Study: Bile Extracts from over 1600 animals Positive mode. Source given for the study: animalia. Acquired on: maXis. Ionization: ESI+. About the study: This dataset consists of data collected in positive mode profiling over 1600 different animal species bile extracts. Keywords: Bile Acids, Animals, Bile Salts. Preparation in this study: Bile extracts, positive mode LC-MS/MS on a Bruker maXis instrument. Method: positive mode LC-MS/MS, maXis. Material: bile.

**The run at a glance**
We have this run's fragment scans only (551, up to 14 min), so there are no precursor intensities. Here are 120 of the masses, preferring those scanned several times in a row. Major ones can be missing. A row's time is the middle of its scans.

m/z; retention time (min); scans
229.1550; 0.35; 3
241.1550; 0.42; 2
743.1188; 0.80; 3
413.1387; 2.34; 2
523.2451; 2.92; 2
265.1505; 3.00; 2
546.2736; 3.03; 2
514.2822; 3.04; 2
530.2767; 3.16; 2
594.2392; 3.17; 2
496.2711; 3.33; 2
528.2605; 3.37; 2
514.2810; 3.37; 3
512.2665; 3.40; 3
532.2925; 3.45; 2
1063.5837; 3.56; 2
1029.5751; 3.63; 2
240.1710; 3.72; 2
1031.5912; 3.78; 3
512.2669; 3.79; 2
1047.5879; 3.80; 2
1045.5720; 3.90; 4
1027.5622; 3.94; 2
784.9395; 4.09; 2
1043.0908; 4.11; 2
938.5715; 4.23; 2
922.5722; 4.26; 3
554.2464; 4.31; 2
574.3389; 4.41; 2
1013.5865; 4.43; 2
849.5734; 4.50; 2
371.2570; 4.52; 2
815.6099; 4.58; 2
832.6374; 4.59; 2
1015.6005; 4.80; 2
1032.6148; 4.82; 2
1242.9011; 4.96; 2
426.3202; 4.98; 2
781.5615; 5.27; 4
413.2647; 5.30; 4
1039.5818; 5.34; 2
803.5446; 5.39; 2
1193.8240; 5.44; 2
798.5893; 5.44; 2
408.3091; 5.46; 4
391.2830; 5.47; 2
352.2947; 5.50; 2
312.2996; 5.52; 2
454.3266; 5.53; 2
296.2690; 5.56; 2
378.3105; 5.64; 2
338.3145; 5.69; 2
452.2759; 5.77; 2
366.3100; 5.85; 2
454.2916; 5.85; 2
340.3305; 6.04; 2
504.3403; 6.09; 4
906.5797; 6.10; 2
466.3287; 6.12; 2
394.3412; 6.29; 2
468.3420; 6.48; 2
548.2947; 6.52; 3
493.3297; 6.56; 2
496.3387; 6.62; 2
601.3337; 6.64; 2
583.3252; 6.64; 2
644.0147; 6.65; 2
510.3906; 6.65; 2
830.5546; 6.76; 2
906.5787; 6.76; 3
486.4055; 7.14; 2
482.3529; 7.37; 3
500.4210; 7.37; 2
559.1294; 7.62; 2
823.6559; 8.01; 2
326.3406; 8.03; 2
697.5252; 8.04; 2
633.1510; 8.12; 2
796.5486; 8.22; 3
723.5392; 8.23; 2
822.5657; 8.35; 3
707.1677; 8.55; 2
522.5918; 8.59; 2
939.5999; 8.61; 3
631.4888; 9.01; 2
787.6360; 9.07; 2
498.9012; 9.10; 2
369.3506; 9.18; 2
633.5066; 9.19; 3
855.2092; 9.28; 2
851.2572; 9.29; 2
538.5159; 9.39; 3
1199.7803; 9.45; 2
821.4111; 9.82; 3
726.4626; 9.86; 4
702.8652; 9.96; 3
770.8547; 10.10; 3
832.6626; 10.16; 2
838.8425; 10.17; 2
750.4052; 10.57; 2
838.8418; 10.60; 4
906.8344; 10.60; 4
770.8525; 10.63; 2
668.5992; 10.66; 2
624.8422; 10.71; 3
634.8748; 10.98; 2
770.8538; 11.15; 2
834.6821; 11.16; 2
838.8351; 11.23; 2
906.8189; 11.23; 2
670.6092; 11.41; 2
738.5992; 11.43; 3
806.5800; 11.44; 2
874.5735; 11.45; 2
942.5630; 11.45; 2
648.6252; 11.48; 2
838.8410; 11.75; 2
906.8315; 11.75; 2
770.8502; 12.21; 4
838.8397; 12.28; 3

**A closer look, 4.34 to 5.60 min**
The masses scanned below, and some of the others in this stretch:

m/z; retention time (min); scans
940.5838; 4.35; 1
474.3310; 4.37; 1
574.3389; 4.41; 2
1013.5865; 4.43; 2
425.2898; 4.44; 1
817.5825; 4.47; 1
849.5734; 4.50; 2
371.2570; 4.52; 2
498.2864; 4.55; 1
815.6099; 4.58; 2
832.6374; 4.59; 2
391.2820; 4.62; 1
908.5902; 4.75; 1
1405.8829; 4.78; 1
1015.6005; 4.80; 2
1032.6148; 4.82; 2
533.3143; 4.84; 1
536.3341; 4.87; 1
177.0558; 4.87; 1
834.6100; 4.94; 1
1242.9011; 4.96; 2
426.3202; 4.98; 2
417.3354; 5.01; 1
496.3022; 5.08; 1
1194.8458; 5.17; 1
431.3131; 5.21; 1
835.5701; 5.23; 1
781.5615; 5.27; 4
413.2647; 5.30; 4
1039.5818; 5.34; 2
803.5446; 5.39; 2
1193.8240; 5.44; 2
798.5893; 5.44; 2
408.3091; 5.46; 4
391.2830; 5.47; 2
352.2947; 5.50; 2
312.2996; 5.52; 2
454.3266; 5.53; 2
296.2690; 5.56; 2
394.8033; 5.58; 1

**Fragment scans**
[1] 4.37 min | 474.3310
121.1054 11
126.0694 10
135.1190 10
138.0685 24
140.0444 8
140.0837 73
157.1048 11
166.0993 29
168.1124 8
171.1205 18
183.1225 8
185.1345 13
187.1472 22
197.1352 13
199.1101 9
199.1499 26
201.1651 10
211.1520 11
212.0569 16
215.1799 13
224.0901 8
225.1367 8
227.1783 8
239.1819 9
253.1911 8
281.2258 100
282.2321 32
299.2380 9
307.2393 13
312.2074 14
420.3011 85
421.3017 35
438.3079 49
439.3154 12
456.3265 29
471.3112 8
Tentative composition C27H44N3O4+. Confidence 0.78.
Peak formulas, by exact mass: 138.0685: C8H10O2+•; 140.0444: C5H6N3O2+; 166.0993: C10H14O2+•; 168.1124: C8H14N3O+; 187.1472: C14H19+; 201.1651: C15H21+; 212.0569: C12H8N2O2+•; 215.1799: C16H23+; 224.0901: C11H14NO4+; 227.1783: C17H23+; 253.1911: C14H25N2O2+; 281.2258: C21H29+; 299.2380: C21H31O+; 307.2393: C18H31N2O2+; 312.2074: C19H26N3O+; 420.3011: C27H38N3O+

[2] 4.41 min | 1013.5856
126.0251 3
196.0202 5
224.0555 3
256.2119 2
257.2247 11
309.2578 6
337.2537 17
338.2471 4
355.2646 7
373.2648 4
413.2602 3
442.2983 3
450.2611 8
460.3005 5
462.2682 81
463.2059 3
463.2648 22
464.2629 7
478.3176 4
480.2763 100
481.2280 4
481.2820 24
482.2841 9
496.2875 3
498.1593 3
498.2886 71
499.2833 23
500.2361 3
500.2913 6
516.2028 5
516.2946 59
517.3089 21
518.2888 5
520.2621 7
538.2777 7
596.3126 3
Tentative composition C52H89N2O13S2+. This ion alone may not settle the call. Confidence 0.67.
Peak formulas, by exact mass: 257.2247: C19H29+; 309.2578: C23H33+; 338.2471: C23H32NO+

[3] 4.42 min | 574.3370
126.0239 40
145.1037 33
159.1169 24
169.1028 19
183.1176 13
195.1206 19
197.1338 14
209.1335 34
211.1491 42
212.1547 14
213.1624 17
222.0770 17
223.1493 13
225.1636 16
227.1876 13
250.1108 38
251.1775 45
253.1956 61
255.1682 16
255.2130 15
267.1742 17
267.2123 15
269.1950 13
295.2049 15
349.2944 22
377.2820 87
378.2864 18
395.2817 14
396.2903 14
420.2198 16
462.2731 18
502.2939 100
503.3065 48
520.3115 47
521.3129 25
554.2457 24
Ion C29H52NO8S+, likely [M+H]+ of C29H51NO8S; structure open. Confidence 0.93.
Peak formulas, by exact mass: 145.1037: C8H17S+; 159.1169: C12H15+; 183.1176: C14H15+; 195.1206: C12H19S+; 197.1338: C15H17+; 209.1335: C16H17+; 211.1491: C16H19+; 213.1624: C16H21+; 222.0770: C11H12NO4+; 223.1493: C17H19+; 225.1636: C17H21+; 250.1108: C10H20NO4S+; 253.1956: C19H25+; 255.2130: C16H31S+; 267.1742: C19H23O+; 269.1950: C16H29OS+; 295.2049: C21H27O+; 377.2820: C27H37O+; 502.2939: C26H46O7S+•; 520.3115: C29H46NO5S+; 521.3129: C26H49O8S+

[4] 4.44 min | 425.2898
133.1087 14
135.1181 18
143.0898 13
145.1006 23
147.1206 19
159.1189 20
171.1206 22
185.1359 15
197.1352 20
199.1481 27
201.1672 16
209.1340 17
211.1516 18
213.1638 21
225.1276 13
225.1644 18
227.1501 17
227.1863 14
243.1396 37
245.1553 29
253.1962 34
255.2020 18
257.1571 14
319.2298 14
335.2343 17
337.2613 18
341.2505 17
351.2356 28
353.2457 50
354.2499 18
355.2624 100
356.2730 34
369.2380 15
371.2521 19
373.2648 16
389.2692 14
Ion formula C24H41O6+; adduct and structure open. Possibly formed in the source.

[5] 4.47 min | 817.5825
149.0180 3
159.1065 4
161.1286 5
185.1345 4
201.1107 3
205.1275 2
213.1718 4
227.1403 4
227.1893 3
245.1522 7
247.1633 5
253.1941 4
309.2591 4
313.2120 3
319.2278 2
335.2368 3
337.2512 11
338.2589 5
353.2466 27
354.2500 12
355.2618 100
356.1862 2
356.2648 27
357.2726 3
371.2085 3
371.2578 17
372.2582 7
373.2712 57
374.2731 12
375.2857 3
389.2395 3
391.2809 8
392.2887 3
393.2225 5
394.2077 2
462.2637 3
Ion formula C48H81O10+; adduct and structure open. Confidence 1.00.
Peak formulas, by exact mass: 245.1522: C16H21O2+; 309.2591: C23H33+; 337.2512: C24H33O+; 353.2466: C24H33O2+; 355.2618: C24H35O2+; 371.2578: C24H35O3+; 373.2712: C24H37O3+; 393.2225: C29H29O+

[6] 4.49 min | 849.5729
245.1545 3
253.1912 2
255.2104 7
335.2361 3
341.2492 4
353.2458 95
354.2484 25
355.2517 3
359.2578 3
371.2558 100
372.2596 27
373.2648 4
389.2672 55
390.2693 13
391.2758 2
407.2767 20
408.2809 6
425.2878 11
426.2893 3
Ion formula C48H81O12+; adduct and structure open. Confidence 1.00.
Peak formulas, by exact mass: 255.2104: C19H27+; 341.2492: C23H33O2+; 353.2458: C24H33O2+; 371.2558: C24H35O3+; 389.2672: C24H37O4+; 407.2767: C24H39O5+; 425.2878: C24H41O6+

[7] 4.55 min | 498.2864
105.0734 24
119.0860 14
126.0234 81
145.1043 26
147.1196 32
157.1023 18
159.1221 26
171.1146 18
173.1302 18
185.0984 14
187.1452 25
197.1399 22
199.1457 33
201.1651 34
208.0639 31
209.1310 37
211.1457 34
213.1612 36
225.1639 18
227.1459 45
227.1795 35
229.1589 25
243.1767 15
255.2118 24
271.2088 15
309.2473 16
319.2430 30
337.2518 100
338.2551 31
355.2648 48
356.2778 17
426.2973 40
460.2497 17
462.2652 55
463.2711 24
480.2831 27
Ion formula C26H44NO6S+; adduct and structure open. Confidence 0.95.
Peak formulas, by exact mass: 105.0734: C5H13S+; 119.0860: C9H11+; 145.1043: C8H17S+; 147.1196: C8H19S+; 157.1023: C12H13+; 185.0984: C10H17OS+; 201.1651: C15H21+; 208.0639: C7H14NO4S+; 209.1310: C16H17+; 225.1639: C17H21+; 227.1459: C13H23OS+; 227.1795: C17H23+; 229.1589: C16H21O+; 243.1767: C14H27OS+; 255.2118: C19H27+; 271.2088: C16H31OS+; 337.2518: C24H33O+; 356.2778: C20H38NO4+; 426.2973: C24H42O6+•; 462.2652: C26H40NO4S+

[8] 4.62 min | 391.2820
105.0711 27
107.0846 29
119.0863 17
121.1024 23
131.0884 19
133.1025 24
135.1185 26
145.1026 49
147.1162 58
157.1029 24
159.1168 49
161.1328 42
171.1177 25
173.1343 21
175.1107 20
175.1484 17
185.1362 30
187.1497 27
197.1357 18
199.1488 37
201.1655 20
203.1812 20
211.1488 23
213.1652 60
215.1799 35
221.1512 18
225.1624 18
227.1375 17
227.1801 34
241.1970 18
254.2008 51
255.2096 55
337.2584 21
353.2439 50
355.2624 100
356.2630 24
Ion formula C24H39O4+; adduct and structure open. Confidence 1.00.
Peak formulas, by exact mass: 105.0711: C8H9+; 107.0846: C8H11+; 119.0863: C9H11+; 121.1024: C9H13+; 133.1025: C10H13+; 147.1162: C11H15+; 159.1168: C12H15+; 161.1328: C12H17+; 171.1177: C13H15+; 175.1107: C12H15O+; 175.1484: C13H19+; 187.1497: C14H19+; 199.1488: C15H19+; 211.1488: C16H19+; 213.1652: C16H21+; 215.1799: C16H23+; 227.1801: C17H23+; 241.1970: C18H25+; 255.2096: C19H27+; 355.2624: C24H35O2+

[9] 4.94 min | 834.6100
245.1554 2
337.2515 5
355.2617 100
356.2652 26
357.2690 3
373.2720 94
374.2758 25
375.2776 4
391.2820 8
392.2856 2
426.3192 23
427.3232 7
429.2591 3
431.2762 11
Ion formula C48H84NO10+; adduct and structure open. Confidence 0.97. Likely class: Steroids and steroid derivatives.
Peak formulas, by exact mass: 337.2515: C24H33O+; 355.2617: C24H35O2+; 373.2720: C24H37O3+; 391.2820: C24H39O4+; 426.3192: C24H44NO5+

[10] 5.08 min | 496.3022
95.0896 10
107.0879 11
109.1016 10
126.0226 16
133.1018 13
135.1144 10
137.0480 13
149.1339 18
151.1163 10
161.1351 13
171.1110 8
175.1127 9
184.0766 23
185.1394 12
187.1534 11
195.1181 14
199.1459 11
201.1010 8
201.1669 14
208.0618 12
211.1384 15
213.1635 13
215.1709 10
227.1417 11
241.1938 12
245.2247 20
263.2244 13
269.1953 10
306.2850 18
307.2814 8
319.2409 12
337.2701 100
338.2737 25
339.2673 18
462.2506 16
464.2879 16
Low-mass fragments fit 133.1018 C10H13+, 109.1016 C8H13+.

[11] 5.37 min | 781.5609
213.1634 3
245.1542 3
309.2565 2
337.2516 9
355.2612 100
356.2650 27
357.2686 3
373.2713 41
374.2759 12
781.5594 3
Ion formula C48H77O8+; adduct and structure open. Confidence 1.00.
Peak formulas, by exact mass: 337.2516: C24H33O+; 355.2612: C24H35O2+; 373.2713: C24H37O3+; 781.5594: precursor

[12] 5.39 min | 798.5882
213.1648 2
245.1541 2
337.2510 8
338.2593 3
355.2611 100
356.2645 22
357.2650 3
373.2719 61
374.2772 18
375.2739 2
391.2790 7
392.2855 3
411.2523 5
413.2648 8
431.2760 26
Ion formula C48H80NO8+; adduct and structure open. This ion alone may not settle the call. Confidence 0.93.
Peak formulas, by exact mass: 337.2510: C24H33O+; 355.2611: C24H35O2+; 373.2719: C24H37O3+; 411.2523: C26H35O4+

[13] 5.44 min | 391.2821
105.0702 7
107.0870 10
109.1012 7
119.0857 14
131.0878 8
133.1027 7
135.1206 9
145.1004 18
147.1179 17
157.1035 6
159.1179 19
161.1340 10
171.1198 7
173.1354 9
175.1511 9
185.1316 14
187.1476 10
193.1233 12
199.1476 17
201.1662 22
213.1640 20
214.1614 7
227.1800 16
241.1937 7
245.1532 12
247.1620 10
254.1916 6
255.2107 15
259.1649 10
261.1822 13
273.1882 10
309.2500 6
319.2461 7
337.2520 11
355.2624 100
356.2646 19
Neutral formula C24H40O5 ([M+H-H2O]+); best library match cholic acid, SMILES CC(CCC(=O)O)C1CCC2C3C(O)CC4CC(O)CCC4(C)C3CC(O)C12C. The isomer CC(CCC(=O)O)C1CCC2(O)C3C(O)CC4CC(O)CCC4(C)C3CCC12C fits about as well.
Peak formulas, by exact mass: 105.0702: C8H9+; 119.0857: C9H11+; 145.1004: C11H13+; 147.1179: C11H15+; 159.1179: C12H15+; 185.1316: C14H17+; 187.1476: C14H19+; 193.1233: C12H17O2+; 199.1476: C15H19+; 213.1640: C16H21+; 227.1800: C17H23+; 241.1937: C18H25+; 245.1532: C16H21O2+; 255.2107: C19H27+; 337.2520: C24H33O+; 355.2624: C24H35O2+

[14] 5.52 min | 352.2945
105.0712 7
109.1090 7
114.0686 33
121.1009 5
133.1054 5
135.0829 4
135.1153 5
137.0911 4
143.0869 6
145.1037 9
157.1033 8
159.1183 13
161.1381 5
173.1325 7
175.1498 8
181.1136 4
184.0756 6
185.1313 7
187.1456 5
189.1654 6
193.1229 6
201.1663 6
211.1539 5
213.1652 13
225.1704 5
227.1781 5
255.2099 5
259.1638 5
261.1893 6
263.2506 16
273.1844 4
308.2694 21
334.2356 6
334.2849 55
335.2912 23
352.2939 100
Losses from the precursor: H2O to 334.2849. Tentative formulas, best first: C20H38N3O2+, score 0.68. If right, neutral C20H37N3O2, [M+H]+. If C20H38N3O2+: assigned ions: 334.2849 C20H36N3O+, 308.2694 C18H34N3O+, 255.2099 C19H27+, 227.1781 C17H23+, 193.1229 C12H17O2+, 187.1456 C9H19N2O2+, 185.1313 C14H17+, 173.1325 C13H17+, 121.1009 C9H13+.

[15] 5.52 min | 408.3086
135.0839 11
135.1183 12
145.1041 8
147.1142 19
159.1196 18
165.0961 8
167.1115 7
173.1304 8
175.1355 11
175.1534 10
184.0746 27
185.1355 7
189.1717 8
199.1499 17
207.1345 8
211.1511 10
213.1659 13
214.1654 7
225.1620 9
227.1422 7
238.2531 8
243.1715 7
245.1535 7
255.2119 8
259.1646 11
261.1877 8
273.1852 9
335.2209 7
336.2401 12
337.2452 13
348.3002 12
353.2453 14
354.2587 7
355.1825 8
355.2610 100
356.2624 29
Tentative composition C24H42NO4+.

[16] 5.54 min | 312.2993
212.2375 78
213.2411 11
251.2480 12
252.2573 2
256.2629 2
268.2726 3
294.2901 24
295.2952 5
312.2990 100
C18H38N3O+ fits the precursor's mass; [M+H]+ of C18H37N3O. Structure not assigned.
Peak formulas, by exact mass: 212.2375: C14H30N+; 251.2480: C16H31N2+; 294.2901: C18H36N3+; 312.2990: precursor

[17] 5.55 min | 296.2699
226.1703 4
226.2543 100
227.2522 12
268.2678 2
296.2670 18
Tentative formulas, best first: C17H34N3O+, score 0.18.

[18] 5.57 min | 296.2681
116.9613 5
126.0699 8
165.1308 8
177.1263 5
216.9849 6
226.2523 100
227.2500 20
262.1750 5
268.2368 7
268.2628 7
Tentative formulas, best first: C17H34N3O+, score 0.58. If right, neutral C17H33N3O, [M+H]+. If C17H34N3O+: peaks explained: 268.2368 C15H30N3O+, 227.2500 C14H31N2+, 226.2523 C15H32N+.

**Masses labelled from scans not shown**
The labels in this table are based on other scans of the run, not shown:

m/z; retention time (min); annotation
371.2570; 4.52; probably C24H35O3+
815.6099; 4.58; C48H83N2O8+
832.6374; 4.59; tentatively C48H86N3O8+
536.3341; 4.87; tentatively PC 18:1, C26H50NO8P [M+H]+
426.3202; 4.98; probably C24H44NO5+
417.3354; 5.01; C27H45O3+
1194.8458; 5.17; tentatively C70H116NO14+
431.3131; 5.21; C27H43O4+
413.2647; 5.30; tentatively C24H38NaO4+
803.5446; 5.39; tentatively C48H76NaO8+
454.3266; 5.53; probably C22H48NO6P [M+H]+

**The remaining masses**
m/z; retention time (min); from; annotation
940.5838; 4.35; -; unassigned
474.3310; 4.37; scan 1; tentatively C27H44N3O4+
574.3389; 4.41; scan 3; probably C29H51NO8S [M+H]+
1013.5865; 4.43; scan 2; tentatively C52H89N2O13S2+
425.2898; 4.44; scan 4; probably C24H41O6+
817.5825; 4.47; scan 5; C48H81O10+
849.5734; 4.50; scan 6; C48H81O12+
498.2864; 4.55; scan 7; C26H44NO6S+
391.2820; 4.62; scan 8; C24H39O4+
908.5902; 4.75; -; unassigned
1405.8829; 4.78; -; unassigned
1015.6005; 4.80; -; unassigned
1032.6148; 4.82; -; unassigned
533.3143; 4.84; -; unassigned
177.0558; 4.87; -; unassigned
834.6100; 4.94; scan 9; C48H84NO10+
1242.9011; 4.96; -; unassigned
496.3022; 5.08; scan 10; unassigned
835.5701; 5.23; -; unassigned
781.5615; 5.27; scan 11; C48H77O8+
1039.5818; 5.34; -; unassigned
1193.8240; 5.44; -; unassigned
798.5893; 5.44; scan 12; probably C48H80NO8+
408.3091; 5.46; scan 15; tentatively C24H42NO4+
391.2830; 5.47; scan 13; putatively cholic acid or an isomer, C24H40O5 [M+H-H2O]+
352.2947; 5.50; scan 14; unassigned
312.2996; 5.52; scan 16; probably C18H37N3O [M+H]+
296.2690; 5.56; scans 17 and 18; unassigned
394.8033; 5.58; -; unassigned